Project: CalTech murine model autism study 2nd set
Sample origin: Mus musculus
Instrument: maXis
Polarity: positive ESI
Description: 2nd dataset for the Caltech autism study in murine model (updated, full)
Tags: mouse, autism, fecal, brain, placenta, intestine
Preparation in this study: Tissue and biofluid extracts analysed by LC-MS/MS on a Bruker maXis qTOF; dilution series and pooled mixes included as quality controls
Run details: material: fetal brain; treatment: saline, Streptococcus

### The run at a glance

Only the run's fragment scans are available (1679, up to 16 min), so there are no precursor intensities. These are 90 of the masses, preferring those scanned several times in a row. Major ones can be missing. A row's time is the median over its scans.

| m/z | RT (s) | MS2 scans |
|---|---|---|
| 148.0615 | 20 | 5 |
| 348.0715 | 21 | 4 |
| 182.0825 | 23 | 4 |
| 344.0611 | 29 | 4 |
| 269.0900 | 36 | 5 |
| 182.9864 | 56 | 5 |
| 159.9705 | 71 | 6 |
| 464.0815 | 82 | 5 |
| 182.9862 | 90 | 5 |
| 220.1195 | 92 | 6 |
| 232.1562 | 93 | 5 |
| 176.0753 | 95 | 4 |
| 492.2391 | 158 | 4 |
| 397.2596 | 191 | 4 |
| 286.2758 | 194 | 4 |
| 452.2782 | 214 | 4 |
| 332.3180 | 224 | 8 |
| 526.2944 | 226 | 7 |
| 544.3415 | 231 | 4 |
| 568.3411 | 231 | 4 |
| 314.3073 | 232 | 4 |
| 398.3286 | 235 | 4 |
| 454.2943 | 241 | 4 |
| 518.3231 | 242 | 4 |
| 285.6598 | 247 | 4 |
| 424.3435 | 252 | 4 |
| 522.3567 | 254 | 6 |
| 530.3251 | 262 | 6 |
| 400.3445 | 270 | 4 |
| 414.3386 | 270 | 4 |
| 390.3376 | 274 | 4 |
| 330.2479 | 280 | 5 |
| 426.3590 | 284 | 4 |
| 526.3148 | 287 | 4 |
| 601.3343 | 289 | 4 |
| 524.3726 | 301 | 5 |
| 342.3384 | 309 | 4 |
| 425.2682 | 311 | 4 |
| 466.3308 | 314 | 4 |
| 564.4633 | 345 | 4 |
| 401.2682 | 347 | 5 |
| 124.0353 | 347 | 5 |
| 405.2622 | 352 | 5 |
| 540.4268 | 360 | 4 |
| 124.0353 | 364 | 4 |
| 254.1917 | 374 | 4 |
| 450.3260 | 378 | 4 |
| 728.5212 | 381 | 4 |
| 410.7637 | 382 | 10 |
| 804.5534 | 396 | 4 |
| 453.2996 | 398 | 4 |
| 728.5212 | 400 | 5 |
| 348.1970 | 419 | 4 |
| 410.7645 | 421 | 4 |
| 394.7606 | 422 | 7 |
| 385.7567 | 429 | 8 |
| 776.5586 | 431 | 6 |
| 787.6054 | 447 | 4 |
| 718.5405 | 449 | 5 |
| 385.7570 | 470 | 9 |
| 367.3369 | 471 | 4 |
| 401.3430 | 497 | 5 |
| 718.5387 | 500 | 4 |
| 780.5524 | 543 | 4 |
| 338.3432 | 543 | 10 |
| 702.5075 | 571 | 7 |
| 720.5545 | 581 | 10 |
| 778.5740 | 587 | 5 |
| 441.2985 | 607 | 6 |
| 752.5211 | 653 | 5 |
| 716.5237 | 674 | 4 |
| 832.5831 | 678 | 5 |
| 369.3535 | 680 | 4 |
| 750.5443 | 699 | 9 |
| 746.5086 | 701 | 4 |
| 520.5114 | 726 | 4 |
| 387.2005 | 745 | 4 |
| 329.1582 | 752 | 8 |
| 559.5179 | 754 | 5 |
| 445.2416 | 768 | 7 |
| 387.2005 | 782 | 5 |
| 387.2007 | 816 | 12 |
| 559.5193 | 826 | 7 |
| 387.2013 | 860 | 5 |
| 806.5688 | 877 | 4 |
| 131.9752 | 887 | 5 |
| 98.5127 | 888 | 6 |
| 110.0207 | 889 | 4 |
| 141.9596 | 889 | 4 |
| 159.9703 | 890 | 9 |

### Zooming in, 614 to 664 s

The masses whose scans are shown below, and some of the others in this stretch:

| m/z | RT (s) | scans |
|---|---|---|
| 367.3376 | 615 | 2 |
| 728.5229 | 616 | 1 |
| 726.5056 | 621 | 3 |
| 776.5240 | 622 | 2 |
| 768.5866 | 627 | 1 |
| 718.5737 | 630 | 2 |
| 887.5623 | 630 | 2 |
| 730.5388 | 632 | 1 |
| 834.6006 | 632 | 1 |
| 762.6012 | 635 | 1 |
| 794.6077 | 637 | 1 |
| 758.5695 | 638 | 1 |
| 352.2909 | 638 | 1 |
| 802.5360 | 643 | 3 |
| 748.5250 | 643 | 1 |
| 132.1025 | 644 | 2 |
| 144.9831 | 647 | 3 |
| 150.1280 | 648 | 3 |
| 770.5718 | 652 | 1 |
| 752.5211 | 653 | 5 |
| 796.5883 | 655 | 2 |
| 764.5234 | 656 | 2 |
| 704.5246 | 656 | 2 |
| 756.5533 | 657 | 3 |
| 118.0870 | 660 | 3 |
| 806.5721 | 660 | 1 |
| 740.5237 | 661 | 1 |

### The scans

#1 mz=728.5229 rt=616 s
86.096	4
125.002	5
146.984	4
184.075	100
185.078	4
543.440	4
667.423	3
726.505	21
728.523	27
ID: C40H75NO8P+; most likely C40H74NO8P as [M+H]+. No structure assigned. Estimated probability 0.89. Likely class: Glycerophospholipids.
Fragment ions: 728.523 precursor | 543.440 C35H59O4+ | 146.984 C4H4O4P+

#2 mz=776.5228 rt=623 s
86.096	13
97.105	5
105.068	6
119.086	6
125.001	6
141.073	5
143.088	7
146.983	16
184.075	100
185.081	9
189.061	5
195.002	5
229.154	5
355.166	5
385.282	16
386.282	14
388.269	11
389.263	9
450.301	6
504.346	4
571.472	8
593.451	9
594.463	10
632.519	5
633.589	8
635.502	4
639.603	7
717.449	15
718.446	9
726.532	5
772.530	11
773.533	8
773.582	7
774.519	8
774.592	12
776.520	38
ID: C44H75NO8P+; most likely C44H74NO8P as [M+H]+. No structure assigned. Estimated probability 0.75. Likely class: Glycerophospholipids.
Fragment ions: 776.520 precursor | 718.446 C40H65NO8P+ loss of C4H10 | 717.449 C41H66O8P+ loss of C3H9N | 632.519 C39H71NO3P+ loss of C5H4O5 | 571.472 C37H63O4+ | 504.346 C26H51NO6P+ | 146.983 C4H4O4P+ | 125.001 C2H6O4P+ | 119.086 C9H11+ | 86.096 C5H12N+

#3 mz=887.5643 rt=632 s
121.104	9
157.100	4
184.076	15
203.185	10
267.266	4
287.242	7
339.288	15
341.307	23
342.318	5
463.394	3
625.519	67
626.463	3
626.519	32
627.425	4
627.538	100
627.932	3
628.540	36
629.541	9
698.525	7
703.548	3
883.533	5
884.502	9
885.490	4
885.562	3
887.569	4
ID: A weak lead: PI 38:4, C47H83O13P, [M+H]+. Estimated probability 0.51.
Fragment ions: 887.569 precursor | 627.538 C41H71O4+ | 341.307 C21H41O3+ | 339.288 C21H39O3+

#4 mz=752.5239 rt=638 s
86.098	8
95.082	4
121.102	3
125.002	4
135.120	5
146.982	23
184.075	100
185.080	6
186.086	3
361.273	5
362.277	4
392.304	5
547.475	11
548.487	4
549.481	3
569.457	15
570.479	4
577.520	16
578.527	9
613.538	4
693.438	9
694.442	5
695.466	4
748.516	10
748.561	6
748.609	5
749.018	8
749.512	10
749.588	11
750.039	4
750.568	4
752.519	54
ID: Probably PC 34:5, C42H74NO8P, as [M+H]+. Estimated probability 0.81.
Fragment ions: 752.519 precursor | 695.466 C39H68O8P+ loss of C3H7N | 694.442 C38H65NO8P+ loss of C4H10 | 577.520 C37H69O4+ loss of C5H6NO4P | 547.475 C35H63O4+ | 361.273 C23H37O3+ | 86.098 C5H12N+

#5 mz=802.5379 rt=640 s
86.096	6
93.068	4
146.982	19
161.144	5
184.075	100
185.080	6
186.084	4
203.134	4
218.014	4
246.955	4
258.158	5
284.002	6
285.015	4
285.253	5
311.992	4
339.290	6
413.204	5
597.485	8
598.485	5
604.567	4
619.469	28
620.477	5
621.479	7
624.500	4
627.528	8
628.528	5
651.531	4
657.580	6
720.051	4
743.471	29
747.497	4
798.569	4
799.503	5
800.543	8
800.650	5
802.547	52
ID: C46H77NO8P+; most likely C46H76NO8P as [M+H]+. No structure assigned. Estimated probability 0.83. Likely class: Glycerophospholipids.
Fragment ions: 802.547 precursor | 743.471 C43H68O8P+ loss of C3H9N | 657.580 C43H77O4+ loss of C3NO4P | 620.477 C37H67NO4P+ loss of C9H10O4 | 339.290 C21H39O3+ | 86.096 C5H12N+

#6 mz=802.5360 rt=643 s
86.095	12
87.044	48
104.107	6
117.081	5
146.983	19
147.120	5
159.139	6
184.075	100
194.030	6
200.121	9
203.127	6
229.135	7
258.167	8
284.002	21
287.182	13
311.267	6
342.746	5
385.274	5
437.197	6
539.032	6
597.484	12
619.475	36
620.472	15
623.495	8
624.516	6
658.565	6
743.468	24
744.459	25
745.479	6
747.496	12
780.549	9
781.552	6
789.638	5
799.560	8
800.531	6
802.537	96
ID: Ion formula probably C44H78NNaO8P+. Estimated probability 0.58. Likely class: Glycerophospholipids.
Fragment ions: 745.479 C41H71NaO8P+ loss of C3H7N | 744.459 C40H68NNaO8P+ loss of C4H10 | 743.468 C41H69NaO8P+ loss of C3H9N | 258.167 C11H25NNaO4+ | 203.127 C10H19O4+ | 159.139 C9H19O2+ | 146.983 C2H5NaO4P+ | 104.107 C5H14NO+ | 87.044 C4H7O2+ | 86.095 C5H12N+

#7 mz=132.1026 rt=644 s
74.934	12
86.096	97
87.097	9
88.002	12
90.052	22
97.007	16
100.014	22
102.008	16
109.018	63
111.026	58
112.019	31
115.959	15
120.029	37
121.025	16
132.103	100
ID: Composition C6H14NO2+; not identified further. This scan alone may not settle the call. Some main peaks are unassigned, so the spectrum may be mixed.

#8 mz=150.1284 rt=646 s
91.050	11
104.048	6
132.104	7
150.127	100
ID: Ion formula probably C10H16N+.

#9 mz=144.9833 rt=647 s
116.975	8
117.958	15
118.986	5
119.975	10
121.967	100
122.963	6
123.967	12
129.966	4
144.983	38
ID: Ion formula probably C2H7ClO3P+. This scan alone may not settle the call. Some main peaks are unassigned, so the spectrum may be mixed.

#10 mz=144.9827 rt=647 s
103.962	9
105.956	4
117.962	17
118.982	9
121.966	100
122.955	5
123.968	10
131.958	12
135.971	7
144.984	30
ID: Reads as inorganic or metal-containing ion. Estimated probability 0.80.

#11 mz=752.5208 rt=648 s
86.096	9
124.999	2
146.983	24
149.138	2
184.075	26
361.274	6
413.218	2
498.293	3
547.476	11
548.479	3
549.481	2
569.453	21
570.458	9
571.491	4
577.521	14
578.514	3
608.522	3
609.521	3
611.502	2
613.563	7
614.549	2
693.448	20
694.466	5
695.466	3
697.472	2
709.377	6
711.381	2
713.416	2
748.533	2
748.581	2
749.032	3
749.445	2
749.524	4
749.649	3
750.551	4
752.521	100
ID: Ion formula probably C42H75NO8P+. Estimated probability 0.75.
Fragment ions: 752.521 precursor | 695.466 C39H68O8P+ loss of C3H7N | 693.448 C39H66O8P+ loss of C3H9N | 613.563 C41H73O3+ loss of CH2NO5P | 578.514 C36H68NO4+ loss of C6H7O4P | 577.521 C37H69O4+ loss of C5H6NO4P | 547.476 C35H63O4+ | 361.274 C23H37O3+ | 124.999 C2H6O4P+ | 86.096 C5H12N+

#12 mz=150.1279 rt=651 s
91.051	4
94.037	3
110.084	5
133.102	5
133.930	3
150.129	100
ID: Composition C10H16N+; not identified further.

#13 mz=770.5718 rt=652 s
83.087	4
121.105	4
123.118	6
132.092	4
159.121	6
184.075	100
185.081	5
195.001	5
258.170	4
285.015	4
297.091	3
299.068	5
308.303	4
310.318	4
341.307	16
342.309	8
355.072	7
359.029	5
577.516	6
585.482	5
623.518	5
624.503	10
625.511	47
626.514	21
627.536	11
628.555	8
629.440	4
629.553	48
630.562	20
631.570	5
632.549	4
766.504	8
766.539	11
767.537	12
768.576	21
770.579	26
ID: Ion formula probably C43H81NO8P+. Estimated probability 0.88. Likely class: Glycerophospholipids.
Fragment ions: 631.570 C41H75O4+ loss of C2H6NO4P | 629.553 C41H73O4+ loss of C2H8NO4P | 627.536 C41H71O4+ | 623.518 C38H72O4P+ loss of C5H9NO4 | 341.307 C21H41O3+ | 123.118 C9H15+ | 83.087 C6H11+

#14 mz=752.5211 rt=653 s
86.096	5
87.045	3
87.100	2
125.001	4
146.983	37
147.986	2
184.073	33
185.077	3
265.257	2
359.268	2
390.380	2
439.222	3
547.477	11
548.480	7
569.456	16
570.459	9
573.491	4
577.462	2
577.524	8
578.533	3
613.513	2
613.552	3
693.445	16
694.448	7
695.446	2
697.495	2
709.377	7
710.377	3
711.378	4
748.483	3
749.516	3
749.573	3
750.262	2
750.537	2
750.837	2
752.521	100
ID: Ion formula probably C42H75NO8P+. Estimated probability 0.50.
Fragment ions: 752.521 precursor | 693.445 C39H66O8P+ loss of C3H9N | 577.524 C37H69O4+ loss of C5H6NO4P | 573.491 C37H65O4+ loss of C5H10NO4P | 547.477 C35H63O4+ | 184.073 C5H15NO4P+ | 146.983 C4H4O4P+ | 125.001 C2H6O4P+ | 87.045 C4H7O2+ | 86.096 C5H12N+

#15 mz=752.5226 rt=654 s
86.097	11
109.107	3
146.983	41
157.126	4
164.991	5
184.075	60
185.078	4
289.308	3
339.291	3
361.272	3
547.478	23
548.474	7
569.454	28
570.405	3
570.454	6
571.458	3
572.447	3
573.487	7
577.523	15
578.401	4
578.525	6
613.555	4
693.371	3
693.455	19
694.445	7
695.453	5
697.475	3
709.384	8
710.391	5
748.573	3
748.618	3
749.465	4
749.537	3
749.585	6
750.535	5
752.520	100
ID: Ion formula probably C42H75NO8P+. Estimated probability 0.50.
Fragment ions: 752.520 precursor | 697.475 C39H70O8P+ loss of C3H5N | 694.445 C38H65NO8P+ loss of C4H10 | 693.455 C39H66O8P+ loss of C3H9N | 577.523 C37H69O4+ loss of C5H6NO4P | 547.478 C35H63O4+ | 361.272 C23H37O3+ | 339.291 C21H39O3+ | 146.983 C4H4O4P+ | 86.097 C5H12N+

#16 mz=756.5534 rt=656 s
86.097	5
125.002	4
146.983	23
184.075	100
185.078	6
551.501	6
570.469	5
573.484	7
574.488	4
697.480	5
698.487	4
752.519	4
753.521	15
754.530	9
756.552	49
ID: C42H79NO8P+; most likely C42H78NO8P as [M+H]+. No structure assigned. Estimated probability 0.84. Likely class: Glycerophospholipids.
Fragment ions: 756.552 precursor | 697.480 C39H70O8P+ loss of C3H9N | 146.983 C4H4O4P+ | 86.097 C5H12N+

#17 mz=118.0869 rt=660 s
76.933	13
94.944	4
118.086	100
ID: Ion formula probably C5H12NO2+.

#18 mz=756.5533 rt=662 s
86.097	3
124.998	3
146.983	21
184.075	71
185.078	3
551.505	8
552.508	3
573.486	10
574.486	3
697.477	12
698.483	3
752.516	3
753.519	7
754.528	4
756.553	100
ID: C42H79NO8P+; most likely C42H78NO8P as [M+H]+. No structure assigned. Estimated probability 0.85. Likely class: Glycerophospholipids.
Fragment ions: 756.553 precursor | 698.483 C38H69NO8P+ loss of C4H10 | 697.477 C39H70O8P+ loss of C3H9N | 574.486 C36H64NO4+ loss of C6H15O4P | 551.505 C35H67O4+ | 146.983 C4H4O4P+ | 86.097 C5H12N+

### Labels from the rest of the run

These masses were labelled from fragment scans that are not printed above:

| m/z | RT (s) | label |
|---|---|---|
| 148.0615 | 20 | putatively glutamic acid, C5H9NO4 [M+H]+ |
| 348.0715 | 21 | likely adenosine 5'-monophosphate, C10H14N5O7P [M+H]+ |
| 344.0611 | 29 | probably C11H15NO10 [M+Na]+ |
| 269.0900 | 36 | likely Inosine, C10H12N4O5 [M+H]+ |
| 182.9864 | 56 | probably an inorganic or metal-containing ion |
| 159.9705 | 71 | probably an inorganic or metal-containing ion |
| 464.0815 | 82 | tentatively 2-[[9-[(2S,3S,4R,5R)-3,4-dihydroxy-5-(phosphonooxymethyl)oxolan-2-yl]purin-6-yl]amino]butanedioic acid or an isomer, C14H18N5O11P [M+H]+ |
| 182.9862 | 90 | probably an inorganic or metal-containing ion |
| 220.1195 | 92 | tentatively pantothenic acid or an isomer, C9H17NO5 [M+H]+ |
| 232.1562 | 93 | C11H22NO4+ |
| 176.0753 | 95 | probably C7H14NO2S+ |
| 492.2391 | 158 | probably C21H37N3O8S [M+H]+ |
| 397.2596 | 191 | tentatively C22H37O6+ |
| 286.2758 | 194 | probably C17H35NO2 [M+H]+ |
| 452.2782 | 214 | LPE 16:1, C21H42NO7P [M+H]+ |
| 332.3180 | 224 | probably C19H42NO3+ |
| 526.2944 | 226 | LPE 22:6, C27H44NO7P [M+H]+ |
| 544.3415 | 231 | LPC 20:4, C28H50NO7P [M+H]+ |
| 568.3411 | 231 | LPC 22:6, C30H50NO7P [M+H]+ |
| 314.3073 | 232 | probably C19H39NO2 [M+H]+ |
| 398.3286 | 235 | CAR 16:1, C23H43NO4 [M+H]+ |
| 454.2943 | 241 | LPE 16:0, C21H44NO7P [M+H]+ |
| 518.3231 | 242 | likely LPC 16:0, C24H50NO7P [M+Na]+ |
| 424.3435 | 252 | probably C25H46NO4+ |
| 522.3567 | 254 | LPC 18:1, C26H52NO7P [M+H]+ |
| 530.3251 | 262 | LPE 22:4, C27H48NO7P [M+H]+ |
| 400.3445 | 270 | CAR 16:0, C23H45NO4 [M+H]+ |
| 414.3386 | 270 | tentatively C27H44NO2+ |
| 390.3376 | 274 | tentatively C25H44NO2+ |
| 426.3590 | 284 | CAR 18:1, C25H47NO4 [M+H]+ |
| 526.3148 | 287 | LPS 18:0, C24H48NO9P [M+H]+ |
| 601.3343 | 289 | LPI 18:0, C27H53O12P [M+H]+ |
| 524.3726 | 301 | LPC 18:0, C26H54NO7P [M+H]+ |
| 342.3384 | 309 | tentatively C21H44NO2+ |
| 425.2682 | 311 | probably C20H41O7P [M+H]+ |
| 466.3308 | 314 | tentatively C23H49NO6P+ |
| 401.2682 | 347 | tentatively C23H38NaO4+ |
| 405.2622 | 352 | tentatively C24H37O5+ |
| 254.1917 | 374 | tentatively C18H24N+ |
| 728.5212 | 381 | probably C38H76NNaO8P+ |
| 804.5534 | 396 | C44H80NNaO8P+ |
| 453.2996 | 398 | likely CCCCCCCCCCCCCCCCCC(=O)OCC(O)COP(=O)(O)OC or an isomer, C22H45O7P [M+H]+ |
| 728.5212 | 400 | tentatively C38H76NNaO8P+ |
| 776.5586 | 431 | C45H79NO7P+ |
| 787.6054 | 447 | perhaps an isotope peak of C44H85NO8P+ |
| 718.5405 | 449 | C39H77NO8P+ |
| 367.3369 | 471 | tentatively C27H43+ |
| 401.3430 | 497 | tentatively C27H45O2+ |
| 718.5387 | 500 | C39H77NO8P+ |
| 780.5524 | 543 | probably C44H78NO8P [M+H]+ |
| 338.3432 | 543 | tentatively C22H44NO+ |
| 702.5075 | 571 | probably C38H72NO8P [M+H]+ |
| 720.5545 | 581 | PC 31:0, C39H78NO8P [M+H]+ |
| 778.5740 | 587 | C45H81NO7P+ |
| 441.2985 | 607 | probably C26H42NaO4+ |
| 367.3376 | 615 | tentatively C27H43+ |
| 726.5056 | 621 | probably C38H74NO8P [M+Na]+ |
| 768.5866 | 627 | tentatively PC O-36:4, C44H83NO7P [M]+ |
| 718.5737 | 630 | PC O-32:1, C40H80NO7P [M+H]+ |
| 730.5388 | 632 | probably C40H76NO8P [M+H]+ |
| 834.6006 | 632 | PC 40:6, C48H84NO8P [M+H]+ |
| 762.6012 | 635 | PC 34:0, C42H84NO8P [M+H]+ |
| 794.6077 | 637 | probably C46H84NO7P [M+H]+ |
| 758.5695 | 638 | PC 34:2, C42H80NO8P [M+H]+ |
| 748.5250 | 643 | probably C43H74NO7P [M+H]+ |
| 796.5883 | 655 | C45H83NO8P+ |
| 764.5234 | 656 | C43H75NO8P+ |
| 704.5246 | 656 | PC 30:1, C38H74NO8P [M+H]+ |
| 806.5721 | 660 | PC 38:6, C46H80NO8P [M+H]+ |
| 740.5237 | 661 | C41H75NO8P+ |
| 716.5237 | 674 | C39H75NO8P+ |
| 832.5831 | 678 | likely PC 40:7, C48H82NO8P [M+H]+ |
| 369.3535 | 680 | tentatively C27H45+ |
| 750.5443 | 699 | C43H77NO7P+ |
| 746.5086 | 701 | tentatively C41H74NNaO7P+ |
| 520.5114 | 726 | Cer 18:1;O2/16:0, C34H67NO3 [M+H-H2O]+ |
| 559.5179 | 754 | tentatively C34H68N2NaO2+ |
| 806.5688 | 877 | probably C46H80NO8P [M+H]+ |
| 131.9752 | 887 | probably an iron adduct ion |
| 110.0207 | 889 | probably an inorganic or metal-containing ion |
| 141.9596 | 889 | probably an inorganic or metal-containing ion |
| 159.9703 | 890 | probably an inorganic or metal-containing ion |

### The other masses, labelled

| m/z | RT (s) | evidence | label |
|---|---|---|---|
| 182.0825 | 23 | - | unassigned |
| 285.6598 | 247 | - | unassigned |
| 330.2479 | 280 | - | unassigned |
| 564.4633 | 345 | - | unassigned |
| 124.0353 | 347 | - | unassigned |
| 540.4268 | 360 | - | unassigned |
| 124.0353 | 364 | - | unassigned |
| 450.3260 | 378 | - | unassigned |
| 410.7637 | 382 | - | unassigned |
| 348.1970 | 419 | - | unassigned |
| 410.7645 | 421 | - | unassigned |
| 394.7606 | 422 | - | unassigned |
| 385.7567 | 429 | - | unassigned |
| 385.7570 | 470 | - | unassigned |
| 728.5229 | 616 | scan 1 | probably C40H74NO8P [M+H]+ |
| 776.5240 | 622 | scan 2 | probably C44H74NO8P [M+H]+ |
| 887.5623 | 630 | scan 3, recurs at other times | tentatively PI 38:4, C47H83O13P [M+H]+ (perhaps background, or a peak's tail) |
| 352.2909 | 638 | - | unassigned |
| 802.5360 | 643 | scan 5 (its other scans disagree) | probably C46H76NO8P [M+H]+ |
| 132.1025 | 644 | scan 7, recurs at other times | probably C6H14NO2+ (the spectrum may be mixed) (perhaps background, or a peak's tail) |
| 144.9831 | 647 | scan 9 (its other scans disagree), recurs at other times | tentatively C2H7ClO3P+ (the spectrum may be mixed) (perhaps background, or a peak's tail) |
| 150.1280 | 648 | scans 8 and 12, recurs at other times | tentatively C10H16N+ (perhaps background, or a peak's tail) |
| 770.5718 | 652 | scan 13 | tentatively C43H81NO8P+ |
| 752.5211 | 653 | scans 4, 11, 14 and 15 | likely PC 34:5, C42H74NO8P [M+H]+ |
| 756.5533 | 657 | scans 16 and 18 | probably C42H78NO8P [M+H]+ |
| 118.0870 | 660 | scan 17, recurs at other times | tentatively C5H12NO2+ (perhaps background, or a peak's tail) |
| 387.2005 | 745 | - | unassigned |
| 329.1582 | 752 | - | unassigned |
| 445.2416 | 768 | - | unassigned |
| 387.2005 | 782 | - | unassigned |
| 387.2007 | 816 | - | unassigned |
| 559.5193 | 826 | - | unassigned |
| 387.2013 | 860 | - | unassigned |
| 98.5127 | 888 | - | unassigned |